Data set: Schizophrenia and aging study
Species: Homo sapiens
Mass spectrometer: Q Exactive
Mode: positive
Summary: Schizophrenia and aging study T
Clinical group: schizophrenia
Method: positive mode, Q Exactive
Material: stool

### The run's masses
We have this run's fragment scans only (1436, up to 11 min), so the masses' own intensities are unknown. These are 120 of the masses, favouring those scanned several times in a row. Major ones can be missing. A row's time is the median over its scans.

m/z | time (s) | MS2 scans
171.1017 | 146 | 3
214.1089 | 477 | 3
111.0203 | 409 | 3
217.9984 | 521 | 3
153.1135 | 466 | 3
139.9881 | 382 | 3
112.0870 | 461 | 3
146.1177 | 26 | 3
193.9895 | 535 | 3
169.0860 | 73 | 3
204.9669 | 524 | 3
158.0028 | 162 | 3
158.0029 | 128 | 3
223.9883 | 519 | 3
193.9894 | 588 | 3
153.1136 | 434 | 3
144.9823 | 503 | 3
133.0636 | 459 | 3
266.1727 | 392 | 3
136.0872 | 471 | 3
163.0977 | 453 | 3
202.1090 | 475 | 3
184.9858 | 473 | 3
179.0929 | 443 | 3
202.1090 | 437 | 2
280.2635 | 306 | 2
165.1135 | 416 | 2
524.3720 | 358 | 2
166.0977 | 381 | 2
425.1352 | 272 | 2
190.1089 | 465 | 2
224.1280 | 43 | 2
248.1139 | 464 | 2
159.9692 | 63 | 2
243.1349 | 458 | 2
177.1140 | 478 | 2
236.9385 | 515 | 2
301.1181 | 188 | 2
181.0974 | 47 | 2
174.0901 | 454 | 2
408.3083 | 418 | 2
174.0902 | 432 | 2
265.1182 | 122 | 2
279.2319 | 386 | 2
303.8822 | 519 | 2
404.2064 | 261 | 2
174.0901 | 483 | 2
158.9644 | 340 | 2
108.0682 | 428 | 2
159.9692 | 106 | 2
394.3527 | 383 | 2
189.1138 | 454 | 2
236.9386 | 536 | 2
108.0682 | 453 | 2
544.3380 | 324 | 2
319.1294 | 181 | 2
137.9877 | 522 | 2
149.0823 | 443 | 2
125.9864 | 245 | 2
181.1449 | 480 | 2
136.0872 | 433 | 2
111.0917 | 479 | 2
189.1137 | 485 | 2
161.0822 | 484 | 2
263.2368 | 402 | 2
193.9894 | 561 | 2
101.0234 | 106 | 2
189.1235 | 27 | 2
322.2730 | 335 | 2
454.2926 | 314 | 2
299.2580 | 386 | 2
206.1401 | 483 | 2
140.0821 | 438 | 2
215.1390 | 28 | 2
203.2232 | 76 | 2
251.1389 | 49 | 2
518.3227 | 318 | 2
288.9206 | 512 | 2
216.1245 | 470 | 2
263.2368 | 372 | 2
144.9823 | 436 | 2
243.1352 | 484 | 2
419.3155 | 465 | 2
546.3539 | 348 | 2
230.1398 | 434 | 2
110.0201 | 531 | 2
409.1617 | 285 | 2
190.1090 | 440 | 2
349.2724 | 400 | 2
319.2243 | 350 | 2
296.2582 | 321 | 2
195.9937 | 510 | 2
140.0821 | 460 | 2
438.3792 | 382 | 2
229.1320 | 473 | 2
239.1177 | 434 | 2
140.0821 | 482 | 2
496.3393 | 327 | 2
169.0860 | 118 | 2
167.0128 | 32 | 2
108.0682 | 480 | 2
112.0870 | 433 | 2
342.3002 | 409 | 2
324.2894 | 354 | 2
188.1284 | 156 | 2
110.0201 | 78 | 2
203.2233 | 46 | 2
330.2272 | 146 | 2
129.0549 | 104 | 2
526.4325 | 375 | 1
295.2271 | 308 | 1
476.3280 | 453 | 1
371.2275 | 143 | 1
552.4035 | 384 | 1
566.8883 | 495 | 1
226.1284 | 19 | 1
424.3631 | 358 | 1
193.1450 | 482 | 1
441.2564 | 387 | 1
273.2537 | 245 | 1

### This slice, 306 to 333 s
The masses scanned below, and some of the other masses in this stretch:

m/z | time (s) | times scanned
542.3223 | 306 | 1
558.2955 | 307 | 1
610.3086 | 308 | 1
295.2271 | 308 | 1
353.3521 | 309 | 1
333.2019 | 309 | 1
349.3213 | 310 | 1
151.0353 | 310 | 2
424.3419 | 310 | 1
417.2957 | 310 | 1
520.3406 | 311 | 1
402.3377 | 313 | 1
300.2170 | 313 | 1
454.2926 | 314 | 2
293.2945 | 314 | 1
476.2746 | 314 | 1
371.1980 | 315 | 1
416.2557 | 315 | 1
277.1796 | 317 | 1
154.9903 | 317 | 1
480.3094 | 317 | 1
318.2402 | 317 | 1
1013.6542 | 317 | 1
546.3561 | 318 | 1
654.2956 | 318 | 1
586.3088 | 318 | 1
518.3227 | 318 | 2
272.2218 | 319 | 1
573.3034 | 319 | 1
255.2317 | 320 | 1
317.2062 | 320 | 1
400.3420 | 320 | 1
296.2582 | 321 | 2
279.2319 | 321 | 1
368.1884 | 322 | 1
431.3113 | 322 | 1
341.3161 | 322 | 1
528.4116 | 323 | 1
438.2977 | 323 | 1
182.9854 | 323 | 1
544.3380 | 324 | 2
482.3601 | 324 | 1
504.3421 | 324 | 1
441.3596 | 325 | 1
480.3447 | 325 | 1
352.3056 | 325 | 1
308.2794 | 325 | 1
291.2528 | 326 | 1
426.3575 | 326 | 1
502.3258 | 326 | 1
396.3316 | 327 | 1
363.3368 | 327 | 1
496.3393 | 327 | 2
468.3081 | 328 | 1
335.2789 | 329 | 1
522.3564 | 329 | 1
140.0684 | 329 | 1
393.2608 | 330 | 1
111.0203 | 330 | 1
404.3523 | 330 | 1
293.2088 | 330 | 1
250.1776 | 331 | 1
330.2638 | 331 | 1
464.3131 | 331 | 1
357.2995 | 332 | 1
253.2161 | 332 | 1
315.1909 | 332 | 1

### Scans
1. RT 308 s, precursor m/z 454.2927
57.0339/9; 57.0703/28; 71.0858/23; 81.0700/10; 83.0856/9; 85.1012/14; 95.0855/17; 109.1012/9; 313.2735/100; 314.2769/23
Lipid: LPE 16:0 (C21H44NO7P, [M+H]+).
Peaks:
313.2735 = C19H37O3+
109.1012 = C8H13+
95.0855 = C7H11+
85.1012 = C6H13+
83.0856 = C6H11+
81.0700 = C6H9+
71.0858 = C5H11+
57.0703 = C4H9+
57.0339 = C3H5O+

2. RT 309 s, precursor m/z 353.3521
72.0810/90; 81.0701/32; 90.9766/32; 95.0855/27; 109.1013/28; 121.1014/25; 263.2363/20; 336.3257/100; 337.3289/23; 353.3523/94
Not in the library, but it fragments like palmitoylputrescine (CCCCCCCCCCCCCCCC(=O)NCCCCN) offset by +26.0157 = +C2H2. That gives C22H44N2O ([M+H]+). The link is tentative.
Peaks:
353.3523 = C22H45N2O+ precursor
336.3257 = C22H42NO+ (loss of NH3)
121.1014 = C9H13+
109.1013 = C8H13+
95.0855 = C7H11+
81.0701 = C6H9+
72.0810 = C4H10N+

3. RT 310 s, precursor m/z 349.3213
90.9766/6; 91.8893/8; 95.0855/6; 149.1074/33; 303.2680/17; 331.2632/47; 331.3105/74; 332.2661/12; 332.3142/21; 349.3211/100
Ion formula probably C22H41N2O+. Estimated probability 0.86.
Peaks:
349.3211 = C22H41N2O+ precursor
331.3105 = C22H39N2+ (loss of H2O)
303.2680 = C21H35O+ (loss of CH6N2)
149.1074 = C9H13N2+
95.0855 = C7H11+

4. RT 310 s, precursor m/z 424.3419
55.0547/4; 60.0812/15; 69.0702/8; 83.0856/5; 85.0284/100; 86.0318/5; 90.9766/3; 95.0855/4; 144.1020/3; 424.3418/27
Composition C25H46NO4+; not identified further. Estimated probability 1.00.
Peaks:
424.3418 = C25H46NO4+ precursor
85.0284 = C4H5O2+
83.0856 = C6H11+
69.0702 = C5H9+
60.0812 = C3H10N+

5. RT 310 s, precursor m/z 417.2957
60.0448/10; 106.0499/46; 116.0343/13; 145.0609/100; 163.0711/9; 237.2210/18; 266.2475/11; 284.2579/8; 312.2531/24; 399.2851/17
Likely formula C21H40N2O6 ([M+H]+, ion C21H41N2O6+). Estimated probability 0.98. Class: Carboxylic acids and derivatives.
Chance of each structure for C21H40N2O6 [M+H]+:
CCCCCCCCCCCCCC(O)CC(=O)NCC(=O)NC(CO)C(=O)O (in silico) (0.15)
CC(C)CCCCCCCCCCC(O)CC(=O)NCC(=O)NC(CO)C(=O)O (in silico) (0.06)
other (0.79)
Peaks:
399.2851 = C21H39N2O5+ (loss of H2O)
312.2531 = C18H34NO3+
284.2579 = C17H34NO2+
266.2475 = C17H32NO+
237.2210 = C16H29O+
163.0711 = C5H11N2O4+
145.0609 = C5H9N2O3+
116.0343 = C4H6NO3+
106.0499 = C3H8NO3+
60.0448 = C2H6NO+

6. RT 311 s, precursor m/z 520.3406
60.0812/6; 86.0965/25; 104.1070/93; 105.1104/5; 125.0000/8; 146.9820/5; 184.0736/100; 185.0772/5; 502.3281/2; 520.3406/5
Composition C26H51NO7P+; not identified further. Estimated probability 1.00.
Peaks:
520.3406 = C26H51NO7P+ precursor
184.0736 = C5H15NO4P+
125.0000 = C2H6O4P+
104.1070 = C5H14NO+
86.0965 = C5H12N+
60.0812 = C3H10N+

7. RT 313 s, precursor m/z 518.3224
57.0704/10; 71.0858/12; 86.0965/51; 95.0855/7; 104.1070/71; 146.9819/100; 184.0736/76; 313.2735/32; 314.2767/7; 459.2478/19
C24H50NO7P, [M+Na]+: LPC 16:0 or an isomer (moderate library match).
Peaks:
459.2478 = C21H41NaO7P+ (loss of C3H9N)
313.2735 = C19H37O3+
146.9819 = C2H5NaO4P+
104.1070 = C5H14NO+
95.0855 = C7H11+
86.0965 = C5H12N+
71.0858 = C5H11+
57.0704 = C4H9+

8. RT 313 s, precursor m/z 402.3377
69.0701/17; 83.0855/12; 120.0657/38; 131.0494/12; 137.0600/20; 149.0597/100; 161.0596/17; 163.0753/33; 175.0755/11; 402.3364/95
Likely formula C26H43NO2 ([M+H]+, ion C26H44NO2+). Estimated probability 0.76.
Chance of each structure for C26H43NO2 [M+H]+:
CCCCCCCCC=CCCCCCCCC1NCCc2cc(O)c(O)cc21 (in silico) (0.21)
CCCCCCCCC=CCCCCCCCCNC(C(=O)O)c1ccccc1 (0.05)
other (0.74)
Peaks:
402.3364 = C26H44NO2+ precursor
175.0755 = C11H11O2+
163.0753 = C10H11O2+
161.0596 = C10H9O2+
149.0597 = C9H9O2+
137.0600 = C8H9O2+
131.0494 = C9H7O+
83.0855 = C6H11+
69.0701 = C5H9+

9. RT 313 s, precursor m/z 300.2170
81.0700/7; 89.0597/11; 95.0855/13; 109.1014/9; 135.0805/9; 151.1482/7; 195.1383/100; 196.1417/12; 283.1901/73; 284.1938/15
Composition C16H30NO4+; not identified further. Estimated probability 1.00.
Peaks:
283.1901 = C16H27O4+ (loss of NH3)
195.1383 = C12H19O2+
151.1482 = C11H19+
135.0805 = C9H11O+
109.1014 = C8H13+
95.0855 = C7H11+
81.0700 = C6H9+

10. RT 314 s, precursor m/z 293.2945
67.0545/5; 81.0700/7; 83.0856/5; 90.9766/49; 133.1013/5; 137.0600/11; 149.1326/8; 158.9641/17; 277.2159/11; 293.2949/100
By mass alone: 149.1326 C11H17+, 83.0856 C6H11+, 81.0700 C6H9+, 67.0545 C5H7+.

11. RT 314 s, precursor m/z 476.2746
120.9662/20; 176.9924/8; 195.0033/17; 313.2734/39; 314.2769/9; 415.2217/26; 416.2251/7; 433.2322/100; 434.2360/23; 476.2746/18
Comes out with scan 1, and the two masses fit one molecule, C21H44NO7P, as [M+H]+ there and [M+Na]+ here. Lipid LPE 16:0 (C21H44NO7P, [M+Na]+), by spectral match.
Peaks:
476.2746 = C21H44NNaO7P+ precursor
433.2322 = C19H39NaO7P+ (loss of C2H5N)
415.2217 = C19H37NaO6P+ (loss of C2H7NO)
313.2734 = C19H37O3+
195.0033 = C3H9NaO6P+
176.9924 = C3H7NaO5P+

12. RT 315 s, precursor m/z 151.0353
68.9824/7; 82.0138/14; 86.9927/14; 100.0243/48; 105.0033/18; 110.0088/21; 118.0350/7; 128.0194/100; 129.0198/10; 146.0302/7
Probably not a sample metabolite as such: magnesium adduct ion, MgC5H7N2O2+. Estimated probability 0.79.

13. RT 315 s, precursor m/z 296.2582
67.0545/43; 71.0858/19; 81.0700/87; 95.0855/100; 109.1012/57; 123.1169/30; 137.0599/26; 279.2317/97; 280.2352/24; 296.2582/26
Composition C18H34NO2+; not identified further. Estimated probability 0.99.
Peaks:
296.2582 = C18H34NO2+ precursor
279.2317 = C18H31O2+ (loss of NH3)
137.0599 = C8H9O2+
123.1169 = C9H15+
109.1012 = C8H13+
95.0855 = C7H11+
81.0700 = C6H9+
71.0858 = C5H11+
67.0545 = C5H7+

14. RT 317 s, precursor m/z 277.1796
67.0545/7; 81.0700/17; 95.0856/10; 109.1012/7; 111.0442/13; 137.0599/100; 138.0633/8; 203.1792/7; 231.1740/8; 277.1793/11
Composition C17H25O3+; not identified further. Estimated probability 1.00.
Peaks:
277.1793 = C17H25O3+ precursor
231.1740 = C16H23O+ (loss of CH2O2)
203.1792 = C15H23+ (loss of C2H2O3)
137.0599 = C8H9O2+
111.0442 = C6H7O2+
109.1012 = C8H13+
95.0856 = C7H11+
81.0700 = C6H9+
67.0545 = C5H7+

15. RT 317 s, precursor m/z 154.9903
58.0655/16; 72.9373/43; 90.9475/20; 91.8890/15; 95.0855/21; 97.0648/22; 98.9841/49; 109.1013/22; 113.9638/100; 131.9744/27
Reads as inorganic or metal-containing ion. Estimated probability 0.80.

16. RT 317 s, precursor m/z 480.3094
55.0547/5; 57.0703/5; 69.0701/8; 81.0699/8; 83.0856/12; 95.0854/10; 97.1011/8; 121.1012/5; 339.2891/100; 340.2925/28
Fragments are those of a lysophosphatidylethanolamine. Mass fits LPE 18:1, C23H46NO7P, as [M+H]+.
Peaks:
339.2891 = C21H39O3+
121.1012 = C9H13+
97.1011 = C7H13+
95.0854 = C7H11+
83.0856 = C6H11+
81.0699 = C6H9+
69.0701 = C5H9+
57.0703 = C4H9+
55.0547 = C4H7+

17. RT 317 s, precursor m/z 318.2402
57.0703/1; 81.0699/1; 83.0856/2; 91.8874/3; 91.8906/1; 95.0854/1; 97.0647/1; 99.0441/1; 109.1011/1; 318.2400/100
Composition C18H33NNaO2+; not identified further. Another ion of the same compound would help confirm this. Estimated probability 0.95.
Peaks:
318.2400 = C18H33NNaO2+ precursor
109.1011 = C8H13+
99.0441 = C5H7O2+
97.0647 = C6H9O+
95.0854 = C7H11+
83.0856 = C6H11+
81.0699 = C6H9+
57.0703 = C4H9+

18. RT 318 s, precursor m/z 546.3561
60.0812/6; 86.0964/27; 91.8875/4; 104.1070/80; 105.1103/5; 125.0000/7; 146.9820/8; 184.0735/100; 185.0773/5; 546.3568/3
Tentatively the lipid LPC 20:3 (C28H52NO7P, [M+H]+). Estimated probability 0.70.
Peaks:
546.3568 = C28H53NO7P+ precursor
184.0735 = C5H15NO4P+
125.0000 = C2H6O4P+
104.1070 = C5H14NO+
86.0964 = C5H12N+
60.0812 = C3H10N+

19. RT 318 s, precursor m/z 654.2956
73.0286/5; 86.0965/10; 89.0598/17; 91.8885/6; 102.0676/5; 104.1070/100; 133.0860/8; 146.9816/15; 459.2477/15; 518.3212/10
By mass alone: 133.0860 C6H13O3+, 104.1070 C5H14NO+, 89.0598 C4H9O2+, 86.0965 C5H12N+, 73.0286 C3H5O2+.

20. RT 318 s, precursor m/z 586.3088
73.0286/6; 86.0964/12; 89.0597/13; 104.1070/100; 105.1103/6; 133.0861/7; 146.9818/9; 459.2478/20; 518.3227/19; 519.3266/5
By mass alone: 133.0861 C6H13O3+, 104.1070 C5H14NO+, 89.0597 C4H9O2+, 86.0964 C5H12N+, 73.0286 C3H5O2+.

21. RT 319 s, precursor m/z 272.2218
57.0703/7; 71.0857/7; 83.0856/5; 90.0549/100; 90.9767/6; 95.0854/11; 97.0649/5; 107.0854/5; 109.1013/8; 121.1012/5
Tentatively the lipid FA 12:0 amide of alanine (C15H29NO3, [M+H]+). Estimated probability 0.67.
Peaks:
121.1012 = C9H13+
109.1013 = C8H13+
107.0854 = C8H11+
97.0649 = C6H9O+
95.0854 = C7H11+
90.0549 = C3H8NO2+
83.0856 = C6H11+
71.0857 = C5H11+
57.0703 = C4H9+

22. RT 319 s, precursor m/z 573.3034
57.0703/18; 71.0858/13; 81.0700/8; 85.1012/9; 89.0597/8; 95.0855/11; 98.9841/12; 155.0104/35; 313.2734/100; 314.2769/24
Likely the lipid LPI 16:0 (C25H49O12P, [M+H]+). Estimated probability 0.77.
Peaks:
313.2734 = C19H37O3+
155.0104 = C3H8O5P+
98.9841 = H4O4P+
95.0855 = C7H11+
89.0597 = C4H9O2+
85.1012 = C6H13+
81.0700 = C6H9+
71.0858 = C5H11+
57.0703 = C4H9+

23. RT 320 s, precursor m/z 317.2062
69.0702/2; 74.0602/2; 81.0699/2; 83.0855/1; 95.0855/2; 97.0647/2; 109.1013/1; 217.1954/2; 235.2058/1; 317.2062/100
By mass alone: 109.1013 C8H13+, 97.0647 C6H9O+, 95.0855 C7H11+, 83.0855 C6H11+, 81.0699 C6H9+, 74.0602 C3H8NO+, 69.0702 C5H9+.

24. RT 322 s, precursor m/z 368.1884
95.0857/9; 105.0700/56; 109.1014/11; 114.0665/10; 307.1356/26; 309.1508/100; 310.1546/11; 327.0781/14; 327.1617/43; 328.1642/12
By mass alone: 114.0665 C4H8N3O+, 109.1014 C8H13+, 105.0700 C8H9+, 95.0857 C7H11+.

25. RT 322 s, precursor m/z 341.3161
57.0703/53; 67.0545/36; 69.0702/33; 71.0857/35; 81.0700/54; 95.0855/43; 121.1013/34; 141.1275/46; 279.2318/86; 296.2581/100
Ion formula probably C20H41N2O2+. A better scan would help confirm this. Estimated probability 0.70.
Chance of each structure for C20H40N2O2 [M+H]+:
CC(C)CCC(CC(=O)NCCCN(C)C)C1CCOC(C)(C)C1 (0.27)
CC(C)CCC1(CC(=O)NCCCN(C)C)CCOC(C(C)C)C1 (0.03)
other (0.70)
Peaks:
296.2581 = C18H34NO2+ (loss of C2H7N)
141.1275 = C9H17O+
121.1013 = C9H13+
95.0855 = C7H11+
81.0700 = C6H9+
71.0857 = C5H11+
69.0702 = C5H9+
67.0545 = C5H7+
57.0703 = C4H9+

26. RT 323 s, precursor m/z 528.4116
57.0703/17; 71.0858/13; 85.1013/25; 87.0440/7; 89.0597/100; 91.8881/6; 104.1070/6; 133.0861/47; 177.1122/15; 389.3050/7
Tentatively CCCCCCCCCCOCCOCCOCCOCCOCCOCCOCCOCCO or a related isomer (C26H54O9, [M+NH4]+). Estimated probability 0.70.
Peaks:
177.1122 = C8H17O4+
133.0861 = C6H13O3+
89.0597 = C4H9O2+
87.0440 = C4H7O2+
85.1013 = C6H13+
71.0858 = C5H11+
57.0703 = C4H9+

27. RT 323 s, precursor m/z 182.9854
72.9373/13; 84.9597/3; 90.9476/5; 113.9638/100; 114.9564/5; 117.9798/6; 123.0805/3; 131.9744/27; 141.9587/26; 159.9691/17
Reads as inorganic or metal-containing ion. Estimated probability 0.80.

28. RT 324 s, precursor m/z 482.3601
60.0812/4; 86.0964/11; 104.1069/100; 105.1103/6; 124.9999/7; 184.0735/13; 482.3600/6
C24H52NO6P, seen as [M+H]+: LPC O-16:0.
Peaks:
482.3600 = C24H53NO6P+ precursor
184.0735 = C5H15NO4P+
124.9999 = C2H6O4P+
104.1069 = C5H14NO+
86.0964 = C5H12N+
60.0812 = C3H10N+

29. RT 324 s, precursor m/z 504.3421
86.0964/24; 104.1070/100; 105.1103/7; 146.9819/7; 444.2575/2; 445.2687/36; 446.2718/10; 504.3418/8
Appears at about the same time as scan 28, and together they fit one molecule, C24H52NO6P, as [M+H]+ there and [M+Na]+ here. Tentatively the lipid LPC O-16:0 (C24H52NO6P, [M+Na]+). Estimated probability 0.58.
Peaks:
504.3418 = C24H52NNaO6P+ precursor
445.2687 = C21H43NaO6P+ (loss of C3H9N)
146.9819 = C2H5NaO4P+
104.1070 = C5H14NO+
86.0964 = C5H12N+

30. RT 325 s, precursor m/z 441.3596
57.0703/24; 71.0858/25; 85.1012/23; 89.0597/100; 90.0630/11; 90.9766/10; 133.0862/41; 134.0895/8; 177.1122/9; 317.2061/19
Ion formula probably C22H50NO7+. The selected precursor is its M+1 isotope peak. Estimated probability 0.65.

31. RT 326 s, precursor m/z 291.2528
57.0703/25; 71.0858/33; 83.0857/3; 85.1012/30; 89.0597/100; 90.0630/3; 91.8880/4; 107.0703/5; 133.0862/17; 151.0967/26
Tentatively 2-[2-(2-decoxyethoxy)ethoxy]ethanol, CCCCCCCCCCOCCOCCOCCO or a related isomer (C16H34O4, [M+H]+). Estimated probability 0.54.
Peaks:
151.0967 = C6H15O4+
107.0703 = C4H11O3+
85.1012 = C6H13+
71.0858 = C5H11+
57.0703 = C4H9+

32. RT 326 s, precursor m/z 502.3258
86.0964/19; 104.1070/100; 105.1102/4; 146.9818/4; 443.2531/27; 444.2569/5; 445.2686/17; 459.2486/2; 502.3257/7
Likely formula C24H50NO6P ([M+Na]+, ion C24H50NNaO6P+). Estimated probability 0.99.
Peaks:
502.3257 = C24H50NNaO6P+ precursor
445.2686 = C21H43NaO6P+ (loss of C3H7N)
443.2531 = C21H41NaO6P+ (loss of C3H9N)
104.1070 = C5H14NO+
86.0964 = C5H12N+

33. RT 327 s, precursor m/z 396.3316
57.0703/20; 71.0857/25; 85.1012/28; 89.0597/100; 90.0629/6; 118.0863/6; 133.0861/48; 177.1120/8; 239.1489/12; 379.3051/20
Tentatively 2-[2-[2-[2-(2-decoxyethoxy)ethoxy]ethoxy]ethoxy]ethanol, CCCCCCCCCCOCCOCCOCCOCCOCCO or a related isomer (C20H42O6, [M+NH4]+). Estimated probability 0.52.
Peaks:
379.3051 = C20H43O6+ (loss of NH3)
239.1489 = C10H23O6+
177.1120 = C8H17O4+
133.0861 = C6H13O3+
89.0597 = C4H9O2+
85.1012 = C6H13+
71.0857 = C5H11+
57.0703 = C4H9+

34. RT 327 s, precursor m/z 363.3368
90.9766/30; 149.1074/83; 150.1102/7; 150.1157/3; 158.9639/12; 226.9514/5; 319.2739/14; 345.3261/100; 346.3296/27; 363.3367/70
Precursor loses H2O to 345.3261. Candidate ion formulas, none certain: C23H43N2O+ 0.96. Top candidate: [M+H]+ of C23H42N2O. If C23H43N2O+: assigned product ions: 345.3261 C23H41N2+, 319.2739 C20H35N2O+, 149.1074 C9H13N2+.

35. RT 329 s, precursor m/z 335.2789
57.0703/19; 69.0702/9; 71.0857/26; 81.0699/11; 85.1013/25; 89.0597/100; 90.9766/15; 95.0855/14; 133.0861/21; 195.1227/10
Tentatively 2-[2-[2-(2-decoxyethoxy)ethoxy]ethoxy]ethanol, CCCCCCCCCCOCCOCCOCCOCCO or a related isomer (C18H38O5, [M+H]+). Estimated probability 0.65. Class: Organooxygen compounds.
Peaks:
195.1227 = C8H19O5+
95.0855 = C7H11+
85.1013 = C6H13+
81.0699 = C6H9+
71.0857 = C5H11+
69.0702 = C5H9+
57.0703 = C4H9+

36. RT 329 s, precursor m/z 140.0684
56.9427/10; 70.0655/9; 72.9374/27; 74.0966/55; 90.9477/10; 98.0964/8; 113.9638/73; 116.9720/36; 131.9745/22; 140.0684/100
By mass alone: 70.0655 C4H8N+.

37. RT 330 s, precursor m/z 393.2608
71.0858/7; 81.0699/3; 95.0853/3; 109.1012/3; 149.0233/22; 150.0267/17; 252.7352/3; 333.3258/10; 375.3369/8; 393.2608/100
Ion formula probably C21H38NaO5+. Another ion of the same compound would help confirm this.

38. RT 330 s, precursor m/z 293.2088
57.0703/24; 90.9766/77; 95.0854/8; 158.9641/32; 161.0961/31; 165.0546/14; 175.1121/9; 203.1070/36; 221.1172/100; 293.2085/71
Composition C16H30NaO3+; not identified further. Another ion of the same compound would help confirm this. Much of the strong signal is not assigned to this ion.

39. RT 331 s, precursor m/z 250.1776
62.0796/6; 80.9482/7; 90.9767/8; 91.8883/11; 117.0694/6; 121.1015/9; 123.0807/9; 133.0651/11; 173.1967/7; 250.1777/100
Composition C13H25NNaO2+; not identified further. Another ion of the same compound would help confirm this.

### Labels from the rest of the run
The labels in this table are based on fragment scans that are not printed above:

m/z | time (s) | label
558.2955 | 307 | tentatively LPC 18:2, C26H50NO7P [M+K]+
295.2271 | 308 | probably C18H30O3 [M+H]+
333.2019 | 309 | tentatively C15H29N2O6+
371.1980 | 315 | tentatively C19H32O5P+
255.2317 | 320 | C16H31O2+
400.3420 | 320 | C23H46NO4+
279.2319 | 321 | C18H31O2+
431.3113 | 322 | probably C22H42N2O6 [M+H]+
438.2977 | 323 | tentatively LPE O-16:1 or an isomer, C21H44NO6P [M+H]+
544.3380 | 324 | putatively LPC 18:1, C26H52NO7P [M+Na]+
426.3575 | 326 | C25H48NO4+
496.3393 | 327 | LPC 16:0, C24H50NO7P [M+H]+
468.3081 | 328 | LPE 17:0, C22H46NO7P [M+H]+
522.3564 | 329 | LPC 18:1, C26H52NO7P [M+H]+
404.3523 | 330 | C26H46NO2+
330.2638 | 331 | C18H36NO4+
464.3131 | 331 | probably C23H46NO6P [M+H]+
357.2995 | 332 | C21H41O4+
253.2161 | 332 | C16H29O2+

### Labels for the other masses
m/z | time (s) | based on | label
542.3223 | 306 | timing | probably [M+Na]+ of the molecule that gives 558.2955 (tentatively LPC 18:2)
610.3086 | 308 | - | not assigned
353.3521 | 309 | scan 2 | probably C22H44N2O [M+H]+
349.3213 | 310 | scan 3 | tentatively C22H41N2O+
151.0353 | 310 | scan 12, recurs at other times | probably a magnesium adduct ion (perhaps background, or a peak's tail)
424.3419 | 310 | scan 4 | C25H46NO4+
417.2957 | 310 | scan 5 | probably C21H40N2O6 [M+H]+
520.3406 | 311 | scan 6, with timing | probably [M+H]+ of the molecule that gives 558.2955 (tentatively LPC 18:2)
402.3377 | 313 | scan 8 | probably C26H43NO2 [M+H]+
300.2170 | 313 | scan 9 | C16H30NO4+
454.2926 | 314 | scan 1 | LPE 16:0, C21H44NO7P [M+H]+
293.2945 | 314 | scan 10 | not assigned
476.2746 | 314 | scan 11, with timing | probably [M+Na]+ of the molecule that gives 454.2926 (LPE 16:0)
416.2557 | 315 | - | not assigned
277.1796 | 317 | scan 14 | C17H25O3+
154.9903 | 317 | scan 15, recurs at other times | probably an inorganic or metal-containing ion (perhaps background, or a peak's tail)
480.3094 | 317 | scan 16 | LPE 18:1, C23H46NO7P [M+H]+
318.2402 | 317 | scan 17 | probably C18H33NNaO2+
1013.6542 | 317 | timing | probably [2M+Na]+ of the molecule that gives 518.3227 (tentatively LPC 16:0 or an isomer)
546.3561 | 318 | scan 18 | tentatively LPC 20:3, C28H52NO7P [M+H]+
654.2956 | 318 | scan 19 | not assigned
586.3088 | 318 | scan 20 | not assigned
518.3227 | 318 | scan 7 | tentatively LPC 16:0 or an isomer, C24H50NO7P [M+Na]+
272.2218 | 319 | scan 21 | tentatively FA 12:0 amide of alanine, C15H29NO3 [M+H]+
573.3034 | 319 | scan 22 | likely LPI 16:0, C25H49O12P [M+H]+
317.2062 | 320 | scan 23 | not assigned
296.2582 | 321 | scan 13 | C18H34NO2+
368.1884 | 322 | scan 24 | not assigned
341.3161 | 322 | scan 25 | tentatively C20H41N2O2+
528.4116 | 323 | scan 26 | tentatively CCCCCCCCCCOCCOCCOCCOCCOCCOCCOCCOCCO or an isomer, C26H54O9 [M+NH4]+, usually a lab contaminant
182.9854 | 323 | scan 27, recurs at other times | probably an inorganic or metal-containing ion (perhaps background, or a peak's tail)
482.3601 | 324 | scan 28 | putatively LPC O-16:0, C24H52NO6P [M+H]+
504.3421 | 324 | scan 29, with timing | probably [M+Na]+ of the molecule that gives 482.3601 (putatively LPC O-16:0)
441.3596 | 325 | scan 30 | perhaps an isotope peak of C22H50NO7+
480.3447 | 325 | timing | probably [M+H]+ of the molecule that gives 502.3258 (C24H50NO6P)
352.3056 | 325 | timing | probably [M+NH4]+ of the molecule that gives 335.2789 (C18H38O5), usually a lab contaminant
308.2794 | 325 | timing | probably [M+NH4]+ of the molecule that gives 291.2528 (tentatively 2-[2-(2-decoxyethoxy)ethoxy]ethanol or an isomer), usually a lab contaminant
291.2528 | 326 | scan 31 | tentatively 2-[2-(2-decoxyethoxy)ethoxy]ethanol or an isomer, C16H34O4 [M+H]+, usually a lab contaminant
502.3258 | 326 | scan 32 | probably C24H50NO6P [M+Na]+
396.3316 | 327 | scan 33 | tentatively 2-[2-[2-[2-(2-decoxyethoxy)ethoxy]ethoxy]ethoxy]ethanol or an isomer, C20H42O6 [M+NH4]+, usually a lab contaminant
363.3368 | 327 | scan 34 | not assigned
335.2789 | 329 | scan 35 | tentatively 2-[2-[2-(2-decoxyethoxy)ethoxy]ethoxy]ethanol or an isomer, C18H38O5 [M+H]+, usually a lab contaminant
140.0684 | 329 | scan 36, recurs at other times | not assigned (perhaps background, or a peak's tail)
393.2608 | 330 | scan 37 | tentatively C21H38NaO5+
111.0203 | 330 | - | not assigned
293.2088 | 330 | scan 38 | probably C16H30NaO3+ (the spectrum may be mixed)
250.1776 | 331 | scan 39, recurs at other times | probably C13H25NNaO2+ (perhaps background, or a peak's tail)
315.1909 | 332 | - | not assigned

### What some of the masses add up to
- At 307 s, 3 masses probably come from one molecule, tentatively LPC 18:2 (C26H50NO7P): 558.2955 [M+K]+, 520.3406 [M+H]+ and 542.3223 [M+Na]+.
- At 314 s, 2 masses probably come from one molecule, LPE 16:0 (C21H44NO7P): 454.2926 [M+H]+ and 476.2746 [M+Na]+.
- At 318 s, 2 masses probably come from one molecule, tentatively LPC 16:0 or an isomer (C24H50NO7P): 518.3227 [M+Na]+ and 1013.6542 [2M+Na]+.
- At 324 s, 2 masses probably come from one molecule, putatively LPC O-16:0 (C24H52NO6P): 482.3601 [M+H]+ and 504.3421 [M+Na]+.
- At 326 s, 2 masses probably come from one molecule, tentatively 2-[2-(2-decoxyethoxy)ethoxy]ethanol or an isomer (C16H34O4), usually a lab contaminant: 291.2528 [M+H]+ and 308.2794 [M+NH4]+.
- At 326 s, 2 masses probably come from one molecule, C24H50NO6P: 502.3258 [M+Na]+ and 480.3447 [M+H]+.
- At 329 s, 2 masses probably come from one molecule, tentatively 2-[2-[2-(2-decoxyethoxy)ethoxy]ethoxy]ethanol or an isomer (C18H38O5), usually a lab contaminant: 335.2789 [M+H]+ and 352.3056 [M+NH4]+.